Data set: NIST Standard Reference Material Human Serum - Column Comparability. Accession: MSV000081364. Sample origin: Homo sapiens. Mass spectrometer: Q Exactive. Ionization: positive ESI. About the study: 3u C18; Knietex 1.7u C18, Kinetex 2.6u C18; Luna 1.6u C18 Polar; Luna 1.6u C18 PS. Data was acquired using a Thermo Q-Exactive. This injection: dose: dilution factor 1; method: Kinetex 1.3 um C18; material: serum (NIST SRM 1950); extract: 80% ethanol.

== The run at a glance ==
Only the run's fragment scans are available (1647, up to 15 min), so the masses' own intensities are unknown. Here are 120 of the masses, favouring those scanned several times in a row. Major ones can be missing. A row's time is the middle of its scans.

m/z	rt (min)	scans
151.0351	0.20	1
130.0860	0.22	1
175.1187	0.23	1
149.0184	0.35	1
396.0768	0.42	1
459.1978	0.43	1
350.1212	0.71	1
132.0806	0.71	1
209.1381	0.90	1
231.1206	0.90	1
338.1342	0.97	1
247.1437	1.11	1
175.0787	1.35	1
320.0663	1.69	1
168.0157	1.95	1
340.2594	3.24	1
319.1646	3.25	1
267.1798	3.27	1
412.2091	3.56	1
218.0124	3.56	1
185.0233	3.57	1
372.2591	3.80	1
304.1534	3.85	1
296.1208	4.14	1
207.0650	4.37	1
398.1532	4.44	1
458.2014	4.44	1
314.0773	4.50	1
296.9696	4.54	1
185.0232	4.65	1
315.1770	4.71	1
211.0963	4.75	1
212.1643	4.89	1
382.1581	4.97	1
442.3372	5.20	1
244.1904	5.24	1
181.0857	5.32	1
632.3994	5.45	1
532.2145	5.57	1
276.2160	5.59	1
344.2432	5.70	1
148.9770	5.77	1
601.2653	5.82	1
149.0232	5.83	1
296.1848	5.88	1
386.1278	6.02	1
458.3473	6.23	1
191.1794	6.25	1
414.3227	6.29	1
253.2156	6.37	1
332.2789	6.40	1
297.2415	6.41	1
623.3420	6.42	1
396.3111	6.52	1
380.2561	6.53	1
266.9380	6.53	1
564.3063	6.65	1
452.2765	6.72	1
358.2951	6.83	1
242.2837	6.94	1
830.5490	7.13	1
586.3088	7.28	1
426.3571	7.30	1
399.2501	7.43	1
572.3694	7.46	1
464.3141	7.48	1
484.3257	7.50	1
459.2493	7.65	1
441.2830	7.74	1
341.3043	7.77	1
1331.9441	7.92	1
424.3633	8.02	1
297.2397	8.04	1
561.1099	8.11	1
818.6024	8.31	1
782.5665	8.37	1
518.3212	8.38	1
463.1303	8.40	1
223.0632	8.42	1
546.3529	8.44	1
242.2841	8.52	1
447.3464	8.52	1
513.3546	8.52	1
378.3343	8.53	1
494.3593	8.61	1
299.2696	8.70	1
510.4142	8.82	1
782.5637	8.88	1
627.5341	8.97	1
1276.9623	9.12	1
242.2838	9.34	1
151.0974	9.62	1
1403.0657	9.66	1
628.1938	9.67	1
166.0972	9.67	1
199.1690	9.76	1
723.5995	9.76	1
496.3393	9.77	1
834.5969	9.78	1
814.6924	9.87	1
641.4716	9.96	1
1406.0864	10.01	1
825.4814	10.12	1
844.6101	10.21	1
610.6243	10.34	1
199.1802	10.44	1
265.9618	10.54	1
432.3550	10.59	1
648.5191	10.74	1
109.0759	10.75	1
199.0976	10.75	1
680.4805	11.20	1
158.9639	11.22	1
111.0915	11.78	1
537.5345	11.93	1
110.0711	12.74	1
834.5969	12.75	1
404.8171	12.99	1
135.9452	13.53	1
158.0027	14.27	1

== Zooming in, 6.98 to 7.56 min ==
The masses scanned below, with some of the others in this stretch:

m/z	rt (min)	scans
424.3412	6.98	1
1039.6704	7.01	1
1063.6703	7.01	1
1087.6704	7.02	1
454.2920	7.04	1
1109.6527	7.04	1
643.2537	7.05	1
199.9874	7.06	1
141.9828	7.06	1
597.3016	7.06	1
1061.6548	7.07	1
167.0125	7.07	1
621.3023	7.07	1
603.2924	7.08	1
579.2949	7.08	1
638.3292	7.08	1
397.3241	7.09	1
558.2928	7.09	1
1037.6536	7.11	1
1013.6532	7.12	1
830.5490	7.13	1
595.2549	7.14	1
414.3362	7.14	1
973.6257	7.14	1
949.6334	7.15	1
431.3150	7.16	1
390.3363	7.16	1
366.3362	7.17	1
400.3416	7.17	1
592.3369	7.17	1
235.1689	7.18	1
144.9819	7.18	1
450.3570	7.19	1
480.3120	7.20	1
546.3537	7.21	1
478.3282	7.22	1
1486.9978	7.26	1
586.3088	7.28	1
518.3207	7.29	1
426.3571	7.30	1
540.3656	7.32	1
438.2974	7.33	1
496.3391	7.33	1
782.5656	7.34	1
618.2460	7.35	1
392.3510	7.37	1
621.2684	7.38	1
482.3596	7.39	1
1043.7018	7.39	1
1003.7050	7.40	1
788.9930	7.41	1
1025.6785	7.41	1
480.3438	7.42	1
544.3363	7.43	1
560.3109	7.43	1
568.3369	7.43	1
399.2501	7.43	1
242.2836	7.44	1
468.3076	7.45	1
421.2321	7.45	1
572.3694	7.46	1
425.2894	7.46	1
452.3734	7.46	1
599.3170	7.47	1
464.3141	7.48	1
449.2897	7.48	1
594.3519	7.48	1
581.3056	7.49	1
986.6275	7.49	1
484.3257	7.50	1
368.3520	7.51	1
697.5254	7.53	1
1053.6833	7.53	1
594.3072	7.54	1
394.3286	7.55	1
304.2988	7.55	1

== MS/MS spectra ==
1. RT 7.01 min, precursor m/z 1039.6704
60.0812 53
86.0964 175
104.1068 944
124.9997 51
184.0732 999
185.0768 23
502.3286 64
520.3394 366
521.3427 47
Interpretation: Fragment formulas: 184.0732 C5H15NO4P+, 104.1068 C5H14NO+. Tentative composition C52H101N2O14P2+. Confidence 0.84.

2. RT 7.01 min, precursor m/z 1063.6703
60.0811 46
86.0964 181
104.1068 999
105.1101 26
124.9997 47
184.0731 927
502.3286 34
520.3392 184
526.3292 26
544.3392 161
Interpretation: Fragments with one fitting formula: 104.1068 C5H14NO+, 86.0964 C5H12N+. No formula scored well. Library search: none.

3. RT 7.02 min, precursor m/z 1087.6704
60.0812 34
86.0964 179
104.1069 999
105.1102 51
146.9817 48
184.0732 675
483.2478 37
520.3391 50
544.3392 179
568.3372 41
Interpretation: Fragments: 184.0732 C5H15NO4P+, 104.1069 C5H14NO+, 86.0964 C5H12N+. Tentative composition C56H101N2O14P2+. Confidence 0.59.

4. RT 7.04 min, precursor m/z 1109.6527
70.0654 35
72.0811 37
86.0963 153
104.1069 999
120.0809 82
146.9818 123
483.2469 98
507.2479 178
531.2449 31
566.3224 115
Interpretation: Peaks explained: 146.9818 C2H5NaO4P+, 120.0809 C8H10N+, 104.1069 C5H14NO+, 86.0963 C5H12N+. Tentative composition C56H100N2NaO14P2+. Confidence 0.64.

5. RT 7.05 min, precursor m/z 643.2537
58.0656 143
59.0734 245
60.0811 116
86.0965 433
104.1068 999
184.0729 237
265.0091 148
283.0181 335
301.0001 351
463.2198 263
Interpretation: Fragments with one fitting formula: 104.1068 C5H14NO+, 86.0965 C5H12N+, 60.0811 C3H10N+, 58.0656 C3H8N+. No formula scored well. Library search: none.

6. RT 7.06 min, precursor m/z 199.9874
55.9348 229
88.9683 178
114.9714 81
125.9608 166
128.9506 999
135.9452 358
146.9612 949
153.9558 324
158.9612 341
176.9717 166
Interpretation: Reads as inorganic or metal-containing ion. Confidence 0.80.

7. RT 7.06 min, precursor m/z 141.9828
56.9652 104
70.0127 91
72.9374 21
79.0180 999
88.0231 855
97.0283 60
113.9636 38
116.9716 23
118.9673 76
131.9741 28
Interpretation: Fragments with one fitting formula: 79.0180 C5H3O+. No formula scored well. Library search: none.

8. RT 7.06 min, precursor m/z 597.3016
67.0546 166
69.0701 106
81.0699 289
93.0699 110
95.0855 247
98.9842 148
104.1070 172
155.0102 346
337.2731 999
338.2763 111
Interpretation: Fragments: 337.2731 C21H37O3+, 155.0102 C3H8O5P+, 95.0855 C7H11+, 81.0699 C6H9+. Tentatively the lipid LPI 18:2 (C27H49O12P, [M+H]+). Confidence 0.62.

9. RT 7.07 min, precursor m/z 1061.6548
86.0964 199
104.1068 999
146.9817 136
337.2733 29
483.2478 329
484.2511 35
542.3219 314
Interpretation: Assigned product ions: 146.9817 C2H5NaO4P+, 104.1068 C5H14NO+, 86.0964 C5H12N+. Ion formula C52H100N2NaO14P2+; adduct and structure open. Confidence 0.91.

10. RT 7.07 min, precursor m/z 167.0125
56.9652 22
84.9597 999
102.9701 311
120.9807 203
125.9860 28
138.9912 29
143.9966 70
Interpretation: Reads as inorganic or metal-containing ion. Confidence 0.80.

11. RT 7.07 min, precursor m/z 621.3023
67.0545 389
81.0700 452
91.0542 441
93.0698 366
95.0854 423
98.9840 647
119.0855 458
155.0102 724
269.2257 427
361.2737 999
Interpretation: Assigned ions: 361.2737 C23H37O3+, 155.0102 C3H8O5P+, 119.0855 C9H11+, 98.9840 H4O4P+, 91.0542 C7H7+, 81.0700 C6H9+. Lipid LPI 20:4 (C29H49O12P, [M+H]+); chains and positions are not fixed. Confidence 0.94.

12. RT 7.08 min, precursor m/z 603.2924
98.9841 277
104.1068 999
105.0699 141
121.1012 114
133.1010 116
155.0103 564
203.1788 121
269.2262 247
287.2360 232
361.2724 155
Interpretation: Appears at about the same time as scan 11, and the two masses fit one molecule, C29H49O12P, as [M+H]+ there and [M+H-H2O]+ here. That would make the ion C29H48O11P+.

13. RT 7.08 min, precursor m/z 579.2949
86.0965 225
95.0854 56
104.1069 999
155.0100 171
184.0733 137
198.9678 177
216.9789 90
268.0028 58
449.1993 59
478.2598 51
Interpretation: Fragments with one fitting formula: 104.1069 C5H14NO+, 95.0854 C7H11+, 86.0965 C5H12N+. No formula scored well. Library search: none.

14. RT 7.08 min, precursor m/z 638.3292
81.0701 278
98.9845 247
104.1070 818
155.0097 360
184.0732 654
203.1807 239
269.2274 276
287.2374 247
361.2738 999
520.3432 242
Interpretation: Comes out with scan 11, and the two masses fit one molecule, C29H49O12P, as [M+H]+ there and [M+NH4]+ here. That would make the ion C29H53NO12P+.

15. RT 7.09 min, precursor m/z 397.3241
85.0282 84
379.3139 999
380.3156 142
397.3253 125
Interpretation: Mass differences fit H2O to 379.3139. Fragments with one fitting formula: 85.0282 C4H5O2+. Ranked ion formulas (unconfirmed): C23H45N2OS+, score 0.19. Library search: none.

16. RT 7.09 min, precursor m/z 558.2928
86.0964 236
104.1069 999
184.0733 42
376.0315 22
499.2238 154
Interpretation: Assigned product ions: 104.1069 C5H14NO+, 86.0964 C5H12N+. Tentatively the lipid LPC 18:2 (C26H50NO7P, [M+K]+). Confidence 0.58.

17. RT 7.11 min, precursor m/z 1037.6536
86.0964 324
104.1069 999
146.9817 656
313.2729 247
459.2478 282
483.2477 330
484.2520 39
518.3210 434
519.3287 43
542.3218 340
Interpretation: Tentatively the lipid LPC 17:1 (C25H50NO7P, [2M+Na]+). This ion alone may not settle the call. Confidence 0.62.

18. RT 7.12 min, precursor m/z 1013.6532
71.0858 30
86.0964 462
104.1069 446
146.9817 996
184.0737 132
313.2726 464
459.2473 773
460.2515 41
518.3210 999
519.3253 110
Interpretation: Assigned product ions: 518.3210 C24H50NNaO7P+, 146.9817 C2H5NaO4P+. Ion formula C48H100N2NaO14P2+; adduct and structure open. Confidence 0.99. Likely class: Glycerophospholipids.

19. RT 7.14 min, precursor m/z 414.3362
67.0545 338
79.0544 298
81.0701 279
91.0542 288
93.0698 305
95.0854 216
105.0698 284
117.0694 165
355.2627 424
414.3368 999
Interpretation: Assigned ions: 355.2627 C24H35O2+, 93.0698 C7H9+, 79.0544 C6H7+, 67.0545 C5H7+. Likely formula C27H44NO2 ([M]+, ion C27H44NO2+). Confidence 0.90.

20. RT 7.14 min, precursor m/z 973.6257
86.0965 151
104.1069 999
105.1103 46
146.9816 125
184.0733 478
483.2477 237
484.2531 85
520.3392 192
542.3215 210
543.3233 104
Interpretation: Fragments with one fitting formula: 104.1069 C5H14NO+, 86.0965 C5H12N+. No formula scored well. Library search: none.

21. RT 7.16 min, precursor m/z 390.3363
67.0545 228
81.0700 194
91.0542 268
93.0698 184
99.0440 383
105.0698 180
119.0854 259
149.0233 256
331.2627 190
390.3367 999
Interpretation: Mass differences fit C3H9N to 331.2627. Peaks explained: 331.2627 C22H35O2+, 119.0854 C9H11+, 99.0440 C5H7O2+, 91.0542 C7H7+, 81.0700 C6H9+, 67.0545 C5H7+. Tentatively the lipid FA 20:4 ester of choline (C25H44NO2, [M]+). Confidence 0.52.

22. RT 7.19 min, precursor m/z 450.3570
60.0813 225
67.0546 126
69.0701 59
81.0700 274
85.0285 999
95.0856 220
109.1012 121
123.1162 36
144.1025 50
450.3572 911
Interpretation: Level 3: related to CAR 18:2, with +C2H2 (+26.0157 Da). 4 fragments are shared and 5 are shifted. Likely C27H47NO4, observed as [M+H]+. Most simply C2H2 more (two carbons and a double bond), position undetermined. The link is tentative.

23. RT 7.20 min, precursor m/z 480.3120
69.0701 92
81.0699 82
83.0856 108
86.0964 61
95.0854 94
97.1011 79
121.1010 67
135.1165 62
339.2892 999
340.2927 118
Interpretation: Fragments with one fitting formula: 97.1011 C7H13+, 95.0854 C7H11+, 83.0856 C6H11+, 81.0699 C6H9+, 69.0701 C5H9+. Ranked ion formulas (unconfirmed): C30H42NO4+, score 0.18. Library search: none.

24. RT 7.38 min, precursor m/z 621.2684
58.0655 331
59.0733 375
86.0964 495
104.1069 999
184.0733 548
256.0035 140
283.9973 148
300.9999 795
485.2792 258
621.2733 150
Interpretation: Fragments with one fitting formula: 104.1069 C5H14NO+, 86.0964 C5H12N+, 58.0655 C3H8N+. No formula scored well. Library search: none.

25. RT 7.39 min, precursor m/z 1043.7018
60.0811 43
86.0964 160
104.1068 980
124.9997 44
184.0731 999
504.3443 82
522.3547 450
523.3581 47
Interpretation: Assigned product ions: 184.0731 C5H15NO4P+, 104.1068 C5H14NO+, 86.0964 C5H12N+. Ion formula C52H105N2O14P2+; adduct and structure open. Confidence 0.99.

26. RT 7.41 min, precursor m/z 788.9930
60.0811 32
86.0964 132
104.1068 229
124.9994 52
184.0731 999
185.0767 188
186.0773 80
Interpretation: Fragments with one fitting formula: 104.1068 C5H14NO+, 86.0964 C5H12N+. No formula scored well. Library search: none.

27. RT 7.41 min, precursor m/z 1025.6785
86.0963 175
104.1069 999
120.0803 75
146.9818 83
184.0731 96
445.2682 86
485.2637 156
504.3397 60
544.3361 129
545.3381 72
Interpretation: Fragments with one fitting formula: 120.0803 C8H10N+, 104.1069 C5H14NO+, 86.0963 C5H12N+. No formula scored well. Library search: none.

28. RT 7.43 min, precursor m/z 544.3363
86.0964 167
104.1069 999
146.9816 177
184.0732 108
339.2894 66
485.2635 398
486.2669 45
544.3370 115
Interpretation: C26H52NO7P, seen as [M+Na]+: LPC 18:1.

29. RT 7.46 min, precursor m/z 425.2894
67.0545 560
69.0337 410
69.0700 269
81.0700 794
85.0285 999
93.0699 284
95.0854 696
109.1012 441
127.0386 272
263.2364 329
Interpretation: Peaks explained: 95.0854 C7H11+, 85.0285 C4H5O2+, 81.0700 C6H9+, 67.0545 C5H7+. Ion formula C24H41O6+; adduct and structure open. Confidence 1.00.

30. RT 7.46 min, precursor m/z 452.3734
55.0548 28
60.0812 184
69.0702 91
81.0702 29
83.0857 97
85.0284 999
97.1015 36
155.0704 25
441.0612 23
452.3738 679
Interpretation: Fragments: 85.0284 C4H5O2+, 60.0812 C3H10N+. Ion formula C27H50NO4+; adduct and structure open. Confidence 1.00.

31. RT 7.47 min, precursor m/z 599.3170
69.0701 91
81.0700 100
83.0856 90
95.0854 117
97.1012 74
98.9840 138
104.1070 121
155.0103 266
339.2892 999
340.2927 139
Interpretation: Assigned ions: 339.2892 C21H39O3+, 155.0103 C3H8O5P+, 98.9840 H4O4P+. Lipid LPI 18:1 (C27H51O12P, [M+H]+); chains and positions are not fixed. Confidence 0.96.

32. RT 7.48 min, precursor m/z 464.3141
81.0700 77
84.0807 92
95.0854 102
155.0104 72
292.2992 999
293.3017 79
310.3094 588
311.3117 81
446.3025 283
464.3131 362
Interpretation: Assigned product ions: 310.3094 C20H40NO+, 292.2992 C20H38N+. Likely formula C23H46NO6P ([M+H]+, ion C23H47NO6P+). Confidence 0.98. Likely class: Glycerophospholipids.
Ranked candidates for C23H46NO6P [M+H]+: CCCCCC=CCC=CCCCCCCCCNCCOP(=O)(O)OCC(O)CO (in silico) (13%) | not listed (87%)

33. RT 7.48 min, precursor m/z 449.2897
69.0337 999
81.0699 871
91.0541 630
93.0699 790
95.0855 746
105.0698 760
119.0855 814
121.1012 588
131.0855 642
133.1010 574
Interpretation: Fragments: 119.0855 C9H11+, 93.0699 C7H9+, 81.0699 C6H9+, 69.0337 C4H5O+. Ion formula C26H41O6+; adduct and structure open. Confidence 1.00.

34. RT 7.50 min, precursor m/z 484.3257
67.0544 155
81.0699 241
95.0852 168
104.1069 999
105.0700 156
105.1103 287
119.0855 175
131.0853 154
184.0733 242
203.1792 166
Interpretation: Fragment formulas: 203.1792 C15H23+, 119.0855 C9H11+, 105.0700 C8H9+, 95.0852 C7H11+, 81.0699 C6H9+, 67.0544 C5H7+. Tentative composition C26H46NO7+. Confidence 0.76.

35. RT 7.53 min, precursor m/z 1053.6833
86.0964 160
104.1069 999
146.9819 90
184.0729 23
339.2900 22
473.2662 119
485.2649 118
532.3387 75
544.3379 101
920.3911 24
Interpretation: Fragments with one fitting formula: 104.1069 C5H14NO+, 86.0964 C5H12N+. No formula scored well. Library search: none.

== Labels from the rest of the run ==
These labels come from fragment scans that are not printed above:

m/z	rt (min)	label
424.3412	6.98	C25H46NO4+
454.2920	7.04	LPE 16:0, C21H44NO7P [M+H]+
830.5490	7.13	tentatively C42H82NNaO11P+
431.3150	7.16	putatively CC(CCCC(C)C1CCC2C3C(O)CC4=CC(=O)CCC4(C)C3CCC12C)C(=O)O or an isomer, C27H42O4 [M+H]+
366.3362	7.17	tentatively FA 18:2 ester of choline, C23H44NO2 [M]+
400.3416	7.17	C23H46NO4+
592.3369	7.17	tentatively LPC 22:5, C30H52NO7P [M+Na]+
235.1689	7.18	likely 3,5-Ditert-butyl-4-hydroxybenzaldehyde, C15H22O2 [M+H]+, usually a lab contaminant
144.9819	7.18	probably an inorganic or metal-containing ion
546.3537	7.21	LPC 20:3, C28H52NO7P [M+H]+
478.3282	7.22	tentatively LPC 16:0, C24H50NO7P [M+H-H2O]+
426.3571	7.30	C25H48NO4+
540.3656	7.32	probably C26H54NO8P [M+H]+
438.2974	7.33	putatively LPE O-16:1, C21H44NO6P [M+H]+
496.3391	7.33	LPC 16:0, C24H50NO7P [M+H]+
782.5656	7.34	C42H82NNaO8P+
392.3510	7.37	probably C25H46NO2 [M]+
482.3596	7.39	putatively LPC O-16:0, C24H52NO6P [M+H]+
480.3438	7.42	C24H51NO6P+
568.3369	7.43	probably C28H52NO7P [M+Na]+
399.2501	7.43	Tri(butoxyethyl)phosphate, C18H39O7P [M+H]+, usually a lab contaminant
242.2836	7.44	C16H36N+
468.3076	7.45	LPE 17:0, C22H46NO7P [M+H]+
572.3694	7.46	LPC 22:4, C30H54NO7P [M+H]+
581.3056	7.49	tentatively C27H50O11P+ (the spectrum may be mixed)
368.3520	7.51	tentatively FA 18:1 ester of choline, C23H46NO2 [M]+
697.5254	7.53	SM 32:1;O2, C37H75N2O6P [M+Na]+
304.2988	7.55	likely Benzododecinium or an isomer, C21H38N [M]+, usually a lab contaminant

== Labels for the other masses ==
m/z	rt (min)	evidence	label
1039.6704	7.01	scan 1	tentatively C52H101N2O14P2+
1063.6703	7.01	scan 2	not assigned
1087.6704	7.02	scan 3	tentatively C56H101N2O14P2+
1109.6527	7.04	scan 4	tentatively C56H100N2NaO14P2+
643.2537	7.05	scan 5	not assigned
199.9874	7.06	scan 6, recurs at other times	probably an inorganic or metal-containing ion (perhaps background, or a peak's tail)
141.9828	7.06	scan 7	not assigned
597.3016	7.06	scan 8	tentatively LPI 18:2, C27H49O12P [M+H]+
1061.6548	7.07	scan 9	C52H100N2NaO14P2+
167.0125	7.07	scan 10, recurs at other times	probably an inorganic or metal-containing ion (perhaps background, or a peak's tail)
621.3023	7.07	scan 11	LPI 20:4, C29H49O12P [M+H]+
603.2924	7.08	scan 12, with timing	probably [M+H-H2O]+ of the molecule that gives 621.3023 (LPI 20:4)
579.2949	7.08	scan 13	not assigned
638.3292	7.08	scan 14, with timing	probably [M+NH4]+ of the molecule that gives 621.3023 (LPI 20:4)
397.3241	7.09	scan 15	not assigned
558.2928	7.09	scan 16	tentatively LPC 18:2, C26H50NO7P [M+K]+
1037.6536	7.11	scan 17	tentatively LPC 17:1, C25H50NO7P [2M+Na]+, often an added standard
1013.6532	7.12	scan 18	C48H100N2NaO14P2+
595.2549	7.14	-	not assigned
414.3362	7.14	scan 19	probably C27H44NO2 [M]+
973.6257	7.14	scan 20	not assigned
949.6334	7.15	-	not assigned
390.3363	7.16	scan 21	tentatively FA 20:4 ester of choline, C25H44NO2 [M]+
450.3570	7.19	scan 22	probably C27H47NO4 [M+H]+
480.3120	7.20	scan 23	not assigned
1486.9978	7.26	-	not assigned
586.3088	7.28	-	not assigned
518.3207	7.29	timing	probably [M+Na]+ of the molecule that gives 496.3391 (LPC 16:0)
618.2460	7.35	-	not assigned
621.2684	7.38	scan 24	not assigned
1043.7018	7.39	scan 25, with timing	probably [2M+H]+ of the molecule that gives 544.3363 (putatively LPC 18:1)
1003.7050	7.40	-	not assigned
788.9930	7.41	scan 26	not assigned
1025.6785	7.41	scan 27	not assigned
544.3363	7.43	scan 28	putatively LPC 18:1, C26H52NO7P [M+Na]+
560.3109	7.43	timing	probably [M+K]+ of the molecule that gives 544.3363 (putatively LPC 18:1)
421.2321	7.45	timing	probably [M+Na]+ of the molecule that gives 399.2501 (Tri(butoxyethyl)phosphate), usually a lab contaminant
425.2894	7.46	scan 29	C24H41O6+
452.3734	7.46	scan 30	C27H50NO4+
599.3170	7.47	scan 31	LPI 18:1, C27H51O12P [M+H]+
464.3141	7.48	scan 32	probably C23H46NO6P [M+H]+
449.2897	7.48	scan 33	C26H41O6+
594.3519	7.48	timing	probably [M+Na]+ of the molecule that gives 572.3694 (LPC 22:4)
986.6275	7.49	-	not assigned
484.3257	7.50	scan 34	tentatively C26H46NO7+
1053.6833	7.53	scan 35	not assigned
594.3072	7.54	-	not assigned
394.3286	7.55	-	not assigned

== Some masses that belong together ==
- At 7.07 min, 3 masses probably come from one molecule, LPI 20:4 (C29H49O12P): 621.3023 [M+H]+, 638.3292 [M+NH4]+ and 603.2924 [M+H-H2O]+.
- At 7.33 min, 2 masses probably come from one molecule, LPC 16:0 (C24H50NO7P): 496.3391 [M+H]+ and 518.3207 [M+Na]+.
- At 7.43 min, 3 masses probably come from one molecule, putatively LPC 18:1 (C26H52NO7P): 544.3363 [M+Na]+, 560.3109 [M+K]+ and 1043.7018 [2M+H]+.
- At 7.43 min, 2 masses probably come from one molecule, Tri(butoxyethyl)phosphate (C18H39O7P), usually a lab contaminant: 399.2501 [M+H]+ and 421.2321 [M+Na]+.
- At 7.46 min, 2 masses probably come from one molecule, LPC 22:4 (C30H54NO7P): 572.3694 [M+H]+ and 594.3519 [M+Na]+.